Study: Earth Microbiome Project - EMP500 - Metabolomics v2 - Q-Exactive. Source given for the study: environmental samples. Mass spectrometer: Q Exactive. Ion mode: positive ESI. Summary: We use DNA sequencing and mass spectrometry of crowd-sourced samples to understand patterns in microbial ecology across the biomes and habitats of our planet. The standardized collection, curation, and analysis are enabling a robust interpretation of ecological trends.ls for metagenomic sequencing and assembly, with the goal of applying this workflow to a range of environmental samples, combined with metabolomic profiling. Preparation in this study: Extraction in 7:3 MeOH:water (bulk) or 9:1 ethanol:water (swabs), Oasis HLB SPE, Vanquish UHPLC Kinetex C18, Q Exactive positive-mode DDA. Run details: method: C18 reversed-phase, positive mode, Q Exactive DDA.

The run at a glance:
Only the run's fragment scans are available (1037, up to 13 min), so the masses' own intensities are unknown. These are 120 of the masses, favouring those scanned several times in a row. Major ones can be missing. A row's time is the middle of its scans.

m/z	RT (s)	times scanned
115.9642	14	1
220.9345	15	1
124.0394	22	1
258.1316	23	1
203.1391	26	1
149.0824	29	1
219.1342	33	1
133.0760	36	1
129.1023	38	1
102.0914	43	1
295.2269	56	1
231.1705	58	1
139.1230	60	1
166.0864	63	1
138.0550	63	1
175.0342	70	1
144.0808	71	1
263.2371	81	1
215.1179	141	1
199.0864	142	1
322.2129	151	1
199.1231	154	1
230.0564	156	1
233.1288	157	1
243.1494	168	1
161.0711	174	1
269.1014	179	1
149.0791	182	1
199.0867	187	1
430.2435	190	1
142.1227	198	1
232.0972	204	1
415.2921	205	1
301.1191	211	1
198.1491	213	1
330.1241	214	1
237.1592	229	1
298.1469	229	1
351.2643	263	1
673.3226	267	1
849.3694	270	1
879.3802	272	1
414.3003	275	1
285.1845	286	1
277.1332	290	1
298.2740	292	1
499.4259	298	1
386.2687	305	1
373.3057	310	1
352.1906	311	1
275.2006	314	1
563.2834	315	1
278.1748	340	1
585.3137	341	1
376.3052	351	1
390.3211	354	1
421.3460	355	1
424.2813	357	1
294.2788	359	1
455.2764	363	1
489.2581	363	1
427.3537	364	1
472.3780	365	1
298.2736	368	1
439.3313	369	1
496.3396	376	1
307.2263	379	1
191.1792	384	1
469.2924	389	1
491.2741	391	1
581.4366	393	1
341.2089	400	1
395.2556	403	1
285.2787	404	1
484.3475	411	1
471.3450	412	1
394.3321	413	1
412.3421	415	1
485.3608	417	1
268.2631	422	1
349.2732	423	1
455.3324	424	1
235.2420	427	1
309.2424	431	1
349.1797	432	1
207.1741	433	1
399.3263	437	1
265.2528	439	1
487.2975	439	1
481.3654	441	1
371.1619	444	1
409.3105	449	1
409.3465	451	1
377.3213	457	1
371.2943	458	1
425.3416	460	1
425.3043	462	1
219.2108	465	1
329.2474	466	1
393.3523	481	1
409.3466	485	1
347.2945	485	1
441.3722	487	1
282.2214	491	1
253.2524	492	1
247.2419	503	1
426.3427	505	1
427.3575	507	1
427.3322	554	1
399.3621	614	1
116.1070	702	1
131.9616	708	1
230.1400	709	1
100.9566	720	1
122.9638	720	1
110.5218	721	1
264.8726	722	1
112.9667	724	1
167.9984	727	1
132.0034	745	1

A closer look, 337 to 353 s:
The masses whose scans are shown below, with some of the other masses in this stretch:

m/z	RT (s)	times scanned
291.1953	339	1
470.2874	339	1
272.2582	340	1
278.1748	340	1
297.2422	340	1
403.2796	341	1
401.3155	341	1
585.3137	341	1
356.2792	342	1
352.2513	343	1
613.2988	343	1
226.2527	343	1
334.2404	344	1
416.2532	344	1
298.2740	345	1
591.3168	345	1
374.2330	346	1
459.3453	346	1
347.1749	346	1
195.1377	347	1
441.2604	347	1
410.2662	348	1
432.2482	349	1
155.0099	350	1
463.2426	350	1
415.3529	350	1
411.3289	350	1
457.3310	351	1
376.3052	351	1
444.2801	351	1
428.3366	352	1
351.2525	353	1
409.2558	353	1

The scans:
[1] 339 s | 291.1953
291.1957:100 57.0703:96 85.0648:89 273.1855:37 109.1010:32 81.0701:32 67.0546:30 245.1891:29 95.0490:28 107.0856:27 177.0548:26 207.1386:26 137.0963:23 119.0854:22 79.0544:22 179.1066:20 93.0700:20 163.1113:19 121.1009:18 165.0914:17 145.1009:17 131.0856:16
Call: The ion is C18H27O3+. (p = 0.99).
Peak formulas, by exact mass:
57.0703 C4H9+
67.0546 C5H7+
79.0544 C6H7+
81.0701 C6H9+
85.0648 C5H9O+
93.0700 C7H9+ (loss of C11H18O3)
95.0490 C6H7O+ (loss of C12H20O2)
107.0856 C8H11+ (loss of C10H16O3)
109.1010 C8H13+ (loss of C10H14O3)
119.0854 C9H11+ (loss of C9H16O3)
121.1009 C9H13+ (loss of C9H14O3)
131.0856 C10H11+ (loss of C8H16O3)
137.0963 C9H13O+ (loss of C9H14O2)
145.1009 C11H13+ (loss of C7H14O3)
163.1113 C11H15O+ (loss of C7H12O2)
165.0914 C10H13O2+ (loss of C8H14O)
177.0548 C10H9O3+ (loss of C8H18)
179.1066 C11H15O2+ (loss of C7H12O)
207.1386 C13H19O2+ (loss of C5H8O)
245.1891 C17H25O+ (loss of CH2O2)
273.1855 C18H25O2+ (loss of H2O)
291.1957 precursor

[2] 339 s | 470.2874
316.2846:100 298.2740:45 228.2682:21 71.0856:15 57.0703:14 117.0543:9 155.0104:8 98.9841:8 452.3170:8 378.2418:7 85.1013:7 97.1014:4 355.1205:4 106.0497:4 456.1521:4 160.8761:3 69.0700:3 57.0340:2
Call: Ion formula probably C21H45NO8P+. (p = 0.76).
Peak formulas, by exact mass:
57.0703 C4H9+
71.0856 C5H11+
85.1013 C6H13+
97.1014 C7H13+
98.9841 H4O4P+
117.0543 C5H9O3+
155.0104 C3H8O5P+
228.2682 C15H34N+
298.2740 C18H36NO2+ (loss of C3H9O6P)
316.2846 C18H38NO3+ (loss of C3H7O5P)

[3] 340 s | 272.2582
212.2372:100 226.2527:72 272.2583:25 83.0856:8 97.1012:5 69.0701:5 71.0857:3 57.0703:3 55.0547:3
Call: Ion C16H34NO2+, likely [M+H]+ of C16H33NO2; structure open. (p = 0.92). Likely class: Carboxylic acids and derivatives.
Peak formulas, by exact mass:
69.0701 C5H9+
83.0856 C6H11+ (loss of C10H23NO2)
97.1012 C7H13+ (loss of C9H21NO2)
212.2372 C14H30N+ (loss of C2H4O2)
226.2527 C15H32N+ (loss of CH2O2)
272.2583 precursor

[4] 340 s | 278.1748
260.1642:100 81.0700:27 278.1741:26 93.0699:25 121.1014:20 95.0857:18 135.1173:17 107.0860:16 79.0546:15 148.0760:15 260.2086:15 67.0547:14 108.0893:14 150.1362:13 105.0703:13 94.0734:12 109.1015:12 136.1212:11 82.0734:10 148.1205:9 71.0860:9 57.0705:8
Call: Ion C16H24NO3+, likely [M+H]+ of C16H23NO3; structure open. (p = 0.91).
Peak formulas, by exact mass:
57.0705 C4H9+
67.0547 C5H7+
71.0860 C5H11+
79.0546 C6H7+ (loss of C10H17NO3)
81.0700 C6H9+ (loss of C10H15NO3)
93.0699 C7H9+ (loss of C9H15NO3)
95.0857 C7H11+ (loss of C9H13NO3)
105.0703 C8H9+ (loss of C8H15NO3)
107.0860 C8H11+ (loss of C8H13NO3)
109.1015 C8H13+ (loss of C8H11NO3)
121.1014 C9H13+ (loss of C7H11NO3)
135.1173 C10H15+ (loss of C6H9NO3)
148.0760 C9H10NO+ (loss of C7H14O2)
260.1642 C16H22NO2+ (loss of H2O)
278.1741 precursor

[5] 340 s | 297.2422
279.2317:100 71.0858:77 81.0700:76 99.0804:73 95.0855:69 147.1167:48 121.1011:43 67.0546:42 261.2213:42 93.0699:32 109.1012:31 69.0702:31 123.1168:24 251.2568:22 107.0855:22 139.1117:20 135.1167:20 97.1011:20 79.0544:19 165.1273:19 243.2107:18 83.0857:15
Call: The ion is C18H33O3+. (p = 1.00).
Peak formulas, by exact mass:
67.0546 C5H7+
69.0702 C5H9+
71.0858 C5H11+
79.0544 C6H7+
81.0700 C6H9+
83.0857 C6H11+
93.0699 C7H9+
95.0855 C7H11+
97.1011 C7H13+
99.0804 C6H11O+ (loss of C12H22O2)
107.0855 C8H11+ (loss of C10H22O3)
109.1012 C8H13+ (loss of C10H20O3)
121.1011 C9H13+ (loss of C9H20O3)
123.1168 C9H15+ (loss of C9H18O3)
135.1167 C10H15+ (loss of C8H18O3)
139.1117 C9H15O+ (loss of C9H18O2)
147.1167 C11H15+
165.1273 C11H17O+ (loss of C7H16O2)
243.2107 C18H27+ (loss of 3 H2O)
261.2213 C18H29O+ (loss of 2 H2O)
279.2317 C18H31O2+ (loss of H2O)

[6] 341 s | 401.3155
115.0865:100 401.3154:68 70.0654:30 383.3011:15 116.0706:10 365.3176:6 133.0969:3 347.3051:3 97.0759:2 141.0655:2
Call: Best formula C25H40N2O2 as [M+H]+; not identified further.
Peak formulas, by exact mass:
70.0654 C4H8N+
115.0865 C5H11N2O+
116.0706 C5H10NO2+
401.3154 precursor

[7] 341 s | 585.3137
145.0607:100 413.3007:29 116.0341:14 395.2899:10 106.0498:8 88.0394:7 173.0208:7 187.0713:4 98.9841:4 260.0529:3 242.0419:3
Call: Ion C25H50N2O11P+, likely [M+H]+ of C25H49N2O11P; structure open. (p = 0.74).
Peak formulas, by exact mass:
88.0394 C3H6NO2+
106.0498 C3H8NO3+
116.0341 C4H6NO3+
145.0607 C5H9N2O3+
173.0208 C3H10O6P+
187.0713 C7H11N2O4+
395.2899 C22H39N2O4+
413.3007 C22H41N2O5+ (loss of C3H9O6P)
Candidates for C25H49N2O11P [M+H]+, with the chance of each:
CC(C)CCCCCCCCCCCC(O)CC(=O)NCC(=O)NC(COP(=O)(O)OCC(O)CO)C(=O)O (in silico): 15%
something else: 85%

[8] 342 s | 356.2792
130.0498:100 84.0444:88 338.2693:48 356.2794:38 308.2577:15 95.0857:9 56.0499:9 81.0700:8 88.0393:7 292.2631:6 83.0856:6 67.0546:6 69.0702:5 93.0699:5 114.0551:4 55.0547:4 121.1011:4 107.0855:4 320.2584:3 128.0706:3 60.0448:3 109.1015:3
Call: Ion C20H38NO4+, likely [M+H]+ of C20H37NO4; structure open. (p = 0.82).
Peak formulas, by exact mass:
56.0499 C3H6N+
67.0546 C5H7+
69.0702 C5H9+
81.0700 C6H9+
83.0856 C6H11+
84.0444 C4H6NO+
88.0393 C3H6NO2+
93.0699 C7H9+
95.0857 C7H11+
114.0551 C5H8NO2+
130.0498 C5H8NO3+
292.2631 C19H34NO+ (loss of CH2O2 + H2O)
308.2577 C19H34NO2+ (loss of CH4O2)
338.2693 C20H36NO3+ (loss of H2O)
356.2794 precursor

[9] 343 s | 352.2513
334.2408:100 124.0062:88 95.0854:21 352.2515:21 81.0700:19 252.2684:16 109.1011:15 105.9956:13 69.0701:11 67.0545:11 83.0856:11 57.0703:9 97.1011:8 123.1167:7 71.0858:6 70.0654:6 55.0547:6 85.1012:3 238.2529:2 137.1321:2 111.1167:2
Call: Ion C17H38NO4S+, likely [M+H]+ of C17H37NO4S; structure open. (p = 0.98).
Peak formulas, by exact mass:
55.0547 C4H7+
57.0703 C4H9+
67.0545 C5H7+
69.0701 C5H9+
70.0654 C4H8N+
71.0858 C5H11+
81.0700 C6H9+
83.0856 C6H11+
95.0854 C7H11+
97.1011 C7H13+
105.9956 C2H4NO2S+
109.1011 C8H13+
123.1167 C9H15+
124.0062 C2H6NO3S+
252.2684 C17H34N+
334.2408 C17H36NO3S+ (loss of H2O)
352.2515 precursor

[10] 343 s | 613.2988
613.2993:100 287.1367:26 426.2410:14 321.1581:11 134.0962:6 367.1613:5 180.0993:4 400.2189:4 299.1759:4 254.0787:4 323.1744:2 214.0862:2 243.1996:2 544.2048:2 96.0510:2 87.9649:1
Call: Ion formula probably C34H45O10+. A better scan would help confirm this.

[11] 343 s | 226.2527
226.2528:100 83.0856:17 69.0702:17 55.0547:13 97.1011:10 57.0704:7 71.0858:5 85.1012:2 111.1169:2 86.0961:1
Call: The ion is C15H32N+. (p = 1.00).
Peak formulas, by exact mass:
55.0547 C4H7+ (loss of C11H25N)
57.0704 C4H9+ (loss of C11H23N)
69.0702 C5H9+ (loss of C10H23N)
71.0858 C5H11+ (loss of C10H21N)
83.0856 C6H11+ (loss of C9H21N)
85.1012 C6H13+ (loss of C9H19N)
97.1011 C7H13+ (loss of C8H19N)
111.1169 C8H15+ (loss of C7H17N)
226.2528 precursor

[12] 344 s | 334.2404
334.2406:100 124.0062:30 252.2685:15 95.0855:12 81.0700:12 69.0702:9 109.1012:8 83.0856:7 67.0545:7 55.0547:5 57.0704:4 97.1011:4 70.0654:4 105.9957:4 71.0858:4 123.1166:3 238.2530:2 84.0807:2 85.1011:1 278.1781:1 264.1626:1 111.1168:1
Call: Appears at about the same time as scan 9, and the two masses fit one molecule, C17H37NO4S, as [M+H]+ there and [M+H-H2O]+ here. From this scan alone: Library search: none. Formula candidates: C17H36NO3S+ 0.42. Fragments with one fitting formula: 123.1166 C9H15+, 109.1012 C8H13+, 97.1011 C7H13+, 95.0855 C7H11+, 84.0807 C5H10N+, 83.0856 C6H11+, 81.0700 C6H9+, 71.0858 C5H11+, 70.0654 C4H8N+, 69.0702 C5H9+, 67.0545 C5H7+, 57.0704 C4H9+, 55.0547 C4H7+.

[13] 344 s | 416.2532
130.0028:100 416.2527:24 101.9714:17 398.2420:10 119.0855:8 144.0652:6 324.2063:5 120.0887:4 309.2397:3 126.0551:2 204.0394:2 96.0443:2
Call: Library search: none. Formula candidates: C19H40NNaO5P+ 0.30. Fragments with one fitting formula: 144.0652 C6H10NO3+, 119.0855 C9H11+.

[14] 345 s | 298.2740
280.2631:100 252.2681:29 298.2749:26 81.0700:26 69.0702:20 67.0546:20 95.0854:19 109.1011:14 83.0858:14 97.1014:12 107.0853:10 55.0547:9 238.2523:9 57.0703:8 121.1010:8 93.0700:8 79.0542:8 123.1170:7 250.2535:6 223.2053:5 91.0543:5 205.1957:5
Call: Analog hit: SPB 17:1;O2 | [M+H]+ | delta +12.0000 | +C. Ion C18H36NO2+, neutral C18H35NO2. Treat the relationship as a lead only.
Peak formulas, by exact mass:
55.0547 C4H7+
57.0703 C4H9+
67.0546 C5H7+
69.0702 C5H9+
79.0542 C6H7+
81.0700 C6H9+
83.0858 C6H11+
91.0543 C7H7+
93.0700 C7H9+
95.0854 C7H11+
97.1014 C7H13+
107.0853 C8H11+
109.1011 C8H13+ (loss of C10H23NO2)
121.1010 C9H13+
123.1170 C9H15+ (loss of C9H21NO2)
238.2523 C16H32N+ (loss of C2H4O2)
250.2535 C17H32N+ (loss of CH4O2)
280.2631 C18H34NO+ (loss of H2O)
298.2749 precursor

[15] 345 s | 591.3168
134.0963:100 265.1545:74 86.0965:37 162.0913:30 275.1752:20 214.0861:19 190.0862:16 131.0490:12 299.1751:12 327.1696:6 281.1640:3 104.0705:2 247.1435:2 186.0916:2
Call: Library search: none. Formula candidates: C33H43N4O6+ 0.10. Fragments with one fitting formula: 134.0963 C9H12N+, 86.0965 C5H12N+. Commonly read as 86.0965 (leucine or isoleucine immonium), though other structures fit.

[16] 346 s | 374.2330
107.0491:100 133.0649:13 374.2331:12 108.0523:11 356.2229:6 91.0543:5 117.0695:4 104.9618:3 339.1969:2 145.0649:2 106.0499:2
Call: Comes out with scan 9, and the two masses fit one molecule, C17H37NO4S, as [M+H]+ there and [M+Na]+ here. The ion is then C17H37NNaO4S+.
Peak formulas, by exact mass:
91.0543 C7H7+
107.0491 C7H7O+
133.0649 C9H9O+
356.2229 C17H35NNaO3S+ (loss of H2O)
374.2331 precursor

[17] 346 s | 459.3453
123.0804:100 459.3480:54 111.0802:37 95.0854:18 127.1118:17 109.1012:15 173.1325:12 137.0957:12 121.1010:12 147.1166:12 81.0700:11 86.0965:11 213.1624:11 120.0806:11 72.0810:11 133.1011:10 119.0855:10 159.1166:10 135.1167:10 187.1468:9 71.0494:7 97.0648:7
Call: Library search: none. No formula scored well. Fragments with one fitting formula: 173.1325 C13H17+, 159.1166 C12H15+, 147.1166 C11H15+, 137.0957 C9H13O+, 135.1167 C10H15+, 133.1011 C10H13+, 127.1118 C8H15O+, 123.0804 C8H11O+, 121.1010 C9H13+, 120.0806 C8H10N+, 119.0855 C9H11+, 111.0802 C7H11O+, 109.1012 C8H13+, 97.0648 C6H9O+, 95.0854 C7H11+, 86.0965 C5H12N+, 81.0700 C6H9+, 72.0810 C4H10N+, 71.0494 C4H7O+.

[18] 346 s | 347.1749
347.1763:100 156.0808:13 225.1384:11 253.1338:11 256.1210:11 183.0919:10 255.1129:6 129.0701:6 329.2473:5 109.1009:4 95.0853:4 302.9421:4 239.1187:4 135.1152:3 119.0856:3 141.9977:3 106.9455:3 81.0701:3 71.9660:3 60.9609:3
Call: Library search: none. Formula candidates: C22H23N2O2+ 0.86. Top candidate: [M+H]+ of C22H22N2O2. Under C22H23N2O2+: assigned product ions: 255.1129 C15H15N2O2+, 253.1338 C16H17N2O+, 239.1187 C15H15N2O+, 225.1384 C15H17N2+, 183.0919 C12H11N2+, 156.0808 C11H10N+, 129.0701 C10H9+, 119.0856 C9H11+, 109.1009 C8H13+, 95.0853 C7H11+, 81.0701 C6H9+.

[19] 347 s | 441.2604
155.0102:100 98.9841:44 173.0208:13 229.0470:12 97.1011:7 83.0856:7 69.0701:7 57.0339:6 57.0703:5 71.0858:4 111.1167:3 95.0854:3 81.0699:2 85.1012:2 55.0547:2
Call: A weak lead: LPG O-14:1, C20H41O8P, [M+H]+. (p = 0.64).
Peak formulas, by exact mass:
57.0339 C3H5O+
57.0703 C4H9+
69.0701 C5H9+
83.0856 C6H11+
97.1011 C7H13+
98.9841 H4O4P+
155.0102 C3H8O5P+
173.0208 C3H10O6P+
229.0470 C6H14O7P+

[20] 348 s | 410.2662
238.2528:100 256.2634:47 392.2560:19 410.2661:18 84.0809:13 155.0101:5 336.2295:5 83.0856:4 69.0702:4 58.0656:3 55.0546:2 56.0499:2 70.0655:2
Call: [M+H]+ of LPE O-14:1, C19H40NO6P. (p = 0.94).
Peak formulas, by exact mass:
83.0856 C6H11+
84.0809 C5H10N+
155.0101 C3H8O5P+
238.2528 C16H32N+ (loss of C3H9O6P)
256.2634 C16H34NO+ (loss of C3H7O5P)
336.2295 C16H35NO4P+ (loss of C3H6O2)
392.2560 C19H39NO5P+ (loss of H2O)
410.2661 precursor

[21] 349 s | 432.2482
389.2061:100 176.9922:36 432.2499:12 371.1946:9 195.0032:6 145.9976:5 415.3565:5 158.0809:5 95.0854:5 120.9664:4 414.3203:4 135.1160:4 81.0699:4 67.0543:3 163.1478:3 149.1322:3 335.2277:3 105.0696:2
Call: Appears at about the same time as scan 20, and the two masses fit one molecule, C19H40NO6P, as [M+H]+ there and [M+Na]+ here. Probably LPE O-14:1, C19H40NO6P, as [M+Na]+. (p = 0.85).
Peak formulas, by exact mass:
95.0854 C7H11+
145.9976 C2H6NNaO3P+
158.0809 C7H12NO3+
176.9922 C3H7NaO5P+
195.0032 C3H9NaO6P+
371.1946 C17H33NaO5P+ (loss of C2H7NO)
389.2061 C17H35NaO6P+ (loss of C2H5N)
432.2499 precursor

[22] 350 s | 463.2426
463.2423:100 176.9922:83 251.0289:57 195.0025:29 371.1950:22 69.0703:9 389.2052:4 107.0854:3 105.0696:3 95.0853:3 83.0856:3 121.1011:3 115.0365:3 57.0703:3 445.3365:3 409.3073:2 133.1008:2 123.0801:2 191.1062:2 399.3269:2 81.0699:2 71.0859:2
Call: Elutes with scan 19, and the two masses fit one molecule, C20H41O8P, as [M+H]+ there and [M+Na]+ here. A weak lead: LPG O-14:1, C20H41O8P, [M+Na]+. (p = 0.60).
Peak formulas, by exact mass:
69.0703 C5H9+
95.0853 C7H11+
105.0696 C8H9+
107.0854 C8H11+
176.9922 C3H7NaO5P+
195.0025 C3H9NaO6P+
251.0289 C6H13NaO7P+
371.1950 C17H33NaO5P+ (loss of C3H8O3)
389.2052 C17H35NaO6P+ (loss of C3H6O2)
463.2423 precursor

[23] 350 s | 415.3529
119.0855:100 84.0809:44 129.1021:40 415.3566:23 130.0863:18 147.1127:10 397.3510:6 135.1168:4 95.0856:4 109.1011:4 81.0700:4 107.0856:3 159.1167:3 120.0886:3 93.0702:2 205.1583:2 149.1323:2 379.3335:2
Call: Ion C23H47N2O4+, likely [M+H]+ of C23H46N2O4; structure open. (p = 0.96). Likely class: Carboxylic acids and derivatives.
Peak formulas, by exact mass:
84.0809 C5H10N+
95.0856 C7H11+
109.1011 C8H13+
119.0855 C9H11+
129.1021 C6H13N2O+
130.0863 C6H12NO2+
135.1168 C10H15+
147.1127 C6H15N2O2+
415.3566 precursor

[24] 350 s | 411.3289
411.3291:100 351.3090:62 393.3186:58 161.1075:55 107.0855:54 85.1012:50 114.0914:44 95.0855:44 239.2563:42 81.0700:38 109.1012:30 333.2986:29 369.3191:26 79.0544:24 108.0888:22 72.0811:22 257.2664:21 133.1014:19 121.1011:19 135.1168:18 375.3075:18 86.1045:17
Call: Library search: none. No formula scored well. Precursor loses H2O to 393.3186, 2 H2O to 375.3075, C2H2O to 369.3191, C2H4O2 to 351.3090. Fragments with one fitting formula: 161.1075 C10H13N2+, 135.1168 C10H15+, 133.1014 C10H13+, 121.1011 C9H13+, 114.0914 C6H12NO+, 109.1012 C8H13+, 107.0855 C8H11+, 95.0855 C7H11+, 85.1012 C6H13+, 81.0700 C6H9+, 79.0544 C6H7+, 72.0811 C4H10N+.

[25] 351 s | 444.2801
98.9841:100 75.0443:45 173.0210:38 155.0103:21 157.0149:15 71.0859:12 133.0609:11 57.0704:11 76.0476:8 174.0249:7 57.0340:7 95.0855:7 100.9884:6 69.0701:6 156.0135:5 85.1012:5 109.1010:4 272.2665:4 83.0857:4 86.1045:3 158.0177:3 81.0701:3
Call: Ion formula probably C25H40NaO5+. The selected precursor is its M+1 isotope peak. (p = 0.55)

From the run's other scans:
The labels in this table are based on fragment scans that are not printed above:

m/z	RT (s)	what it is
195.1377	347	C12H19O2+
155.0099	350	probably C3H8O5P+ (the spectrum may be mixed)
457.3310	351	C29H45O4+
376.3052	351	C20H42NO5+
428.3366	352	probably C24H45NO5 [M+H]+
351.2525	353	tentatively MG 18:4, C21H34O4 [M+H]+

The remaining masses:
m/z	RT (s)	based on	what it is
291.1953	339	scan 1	C18H27O3+
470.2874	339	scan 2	tentatively C21H45NO8P+
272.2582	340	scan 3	probably C16H33NO2 [M+H]+
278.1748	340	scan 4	probably C16H23NO3 [M+H]+
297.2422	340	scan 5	C18H33O3+
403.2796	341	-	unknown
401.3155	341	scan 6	probably C25H40N2O2 [M+H]+
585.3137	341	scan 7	probably C25H49N2O11P [M+H]+
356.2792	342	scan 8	probably C20H37NO4 [M+H]+
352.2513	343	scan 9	probably C17H37NO4S [M+H]+
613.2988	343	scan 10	tentatively C34H45O10+
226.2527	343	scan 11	C15H32N+
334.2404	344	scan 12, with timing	probably [M+H-H2O]+ of the molecule that gives 352.2513 (C17H37NO4S)
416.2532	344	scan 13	unknown
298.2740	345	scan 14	probably C18H35NO2 [M+H]+
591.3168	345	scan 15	unknown
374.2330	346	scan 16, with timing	probably [M+Na]+ of the molecule that gives 352.2513 (C17H37NO4S)
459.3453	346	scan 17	unknown
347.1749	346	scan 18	unknown
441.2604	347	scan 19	tentatively LPG O-14:1, C20H41O8P [M+H]+
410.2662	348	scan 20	LPE O-14:1, C19H40NO6P [M+H]+
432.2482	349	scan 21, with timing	probably [M+Na]+ of the molecule that gives 410.2662 (LPE O-14:1)
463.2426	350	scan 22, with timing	probably [M+Na]+ of the molecule that gives 441.2604 (tentatively LPG O-14:1)
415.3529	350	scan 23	probably C23H46N2O4 [M+H]+
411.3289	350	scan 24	unknown
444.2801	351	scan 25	perhaps an isotope peak of C25H40NaO5+
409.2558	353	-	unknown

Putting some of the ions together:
- At 343 s, 3 masses probably come from one molecule, C17H37NO4S: 352.2513 [M+H]+, 374.2330 [M+Na]+ and 334.2404 [M+H-H2O]+.
- At 347 s, 2 masses probably come from one molecule, tentatively LPG O-14:1 (C20H41O8P): 441.2604 [M+H]+ and 463.2426 [M+Na]+.
- At 348 s, 2 masses probably come from one molecule, LPE O-14:1 (C19H40NO6P): 410.2662 [M+H]+ and 432.2482 [M+Na]+.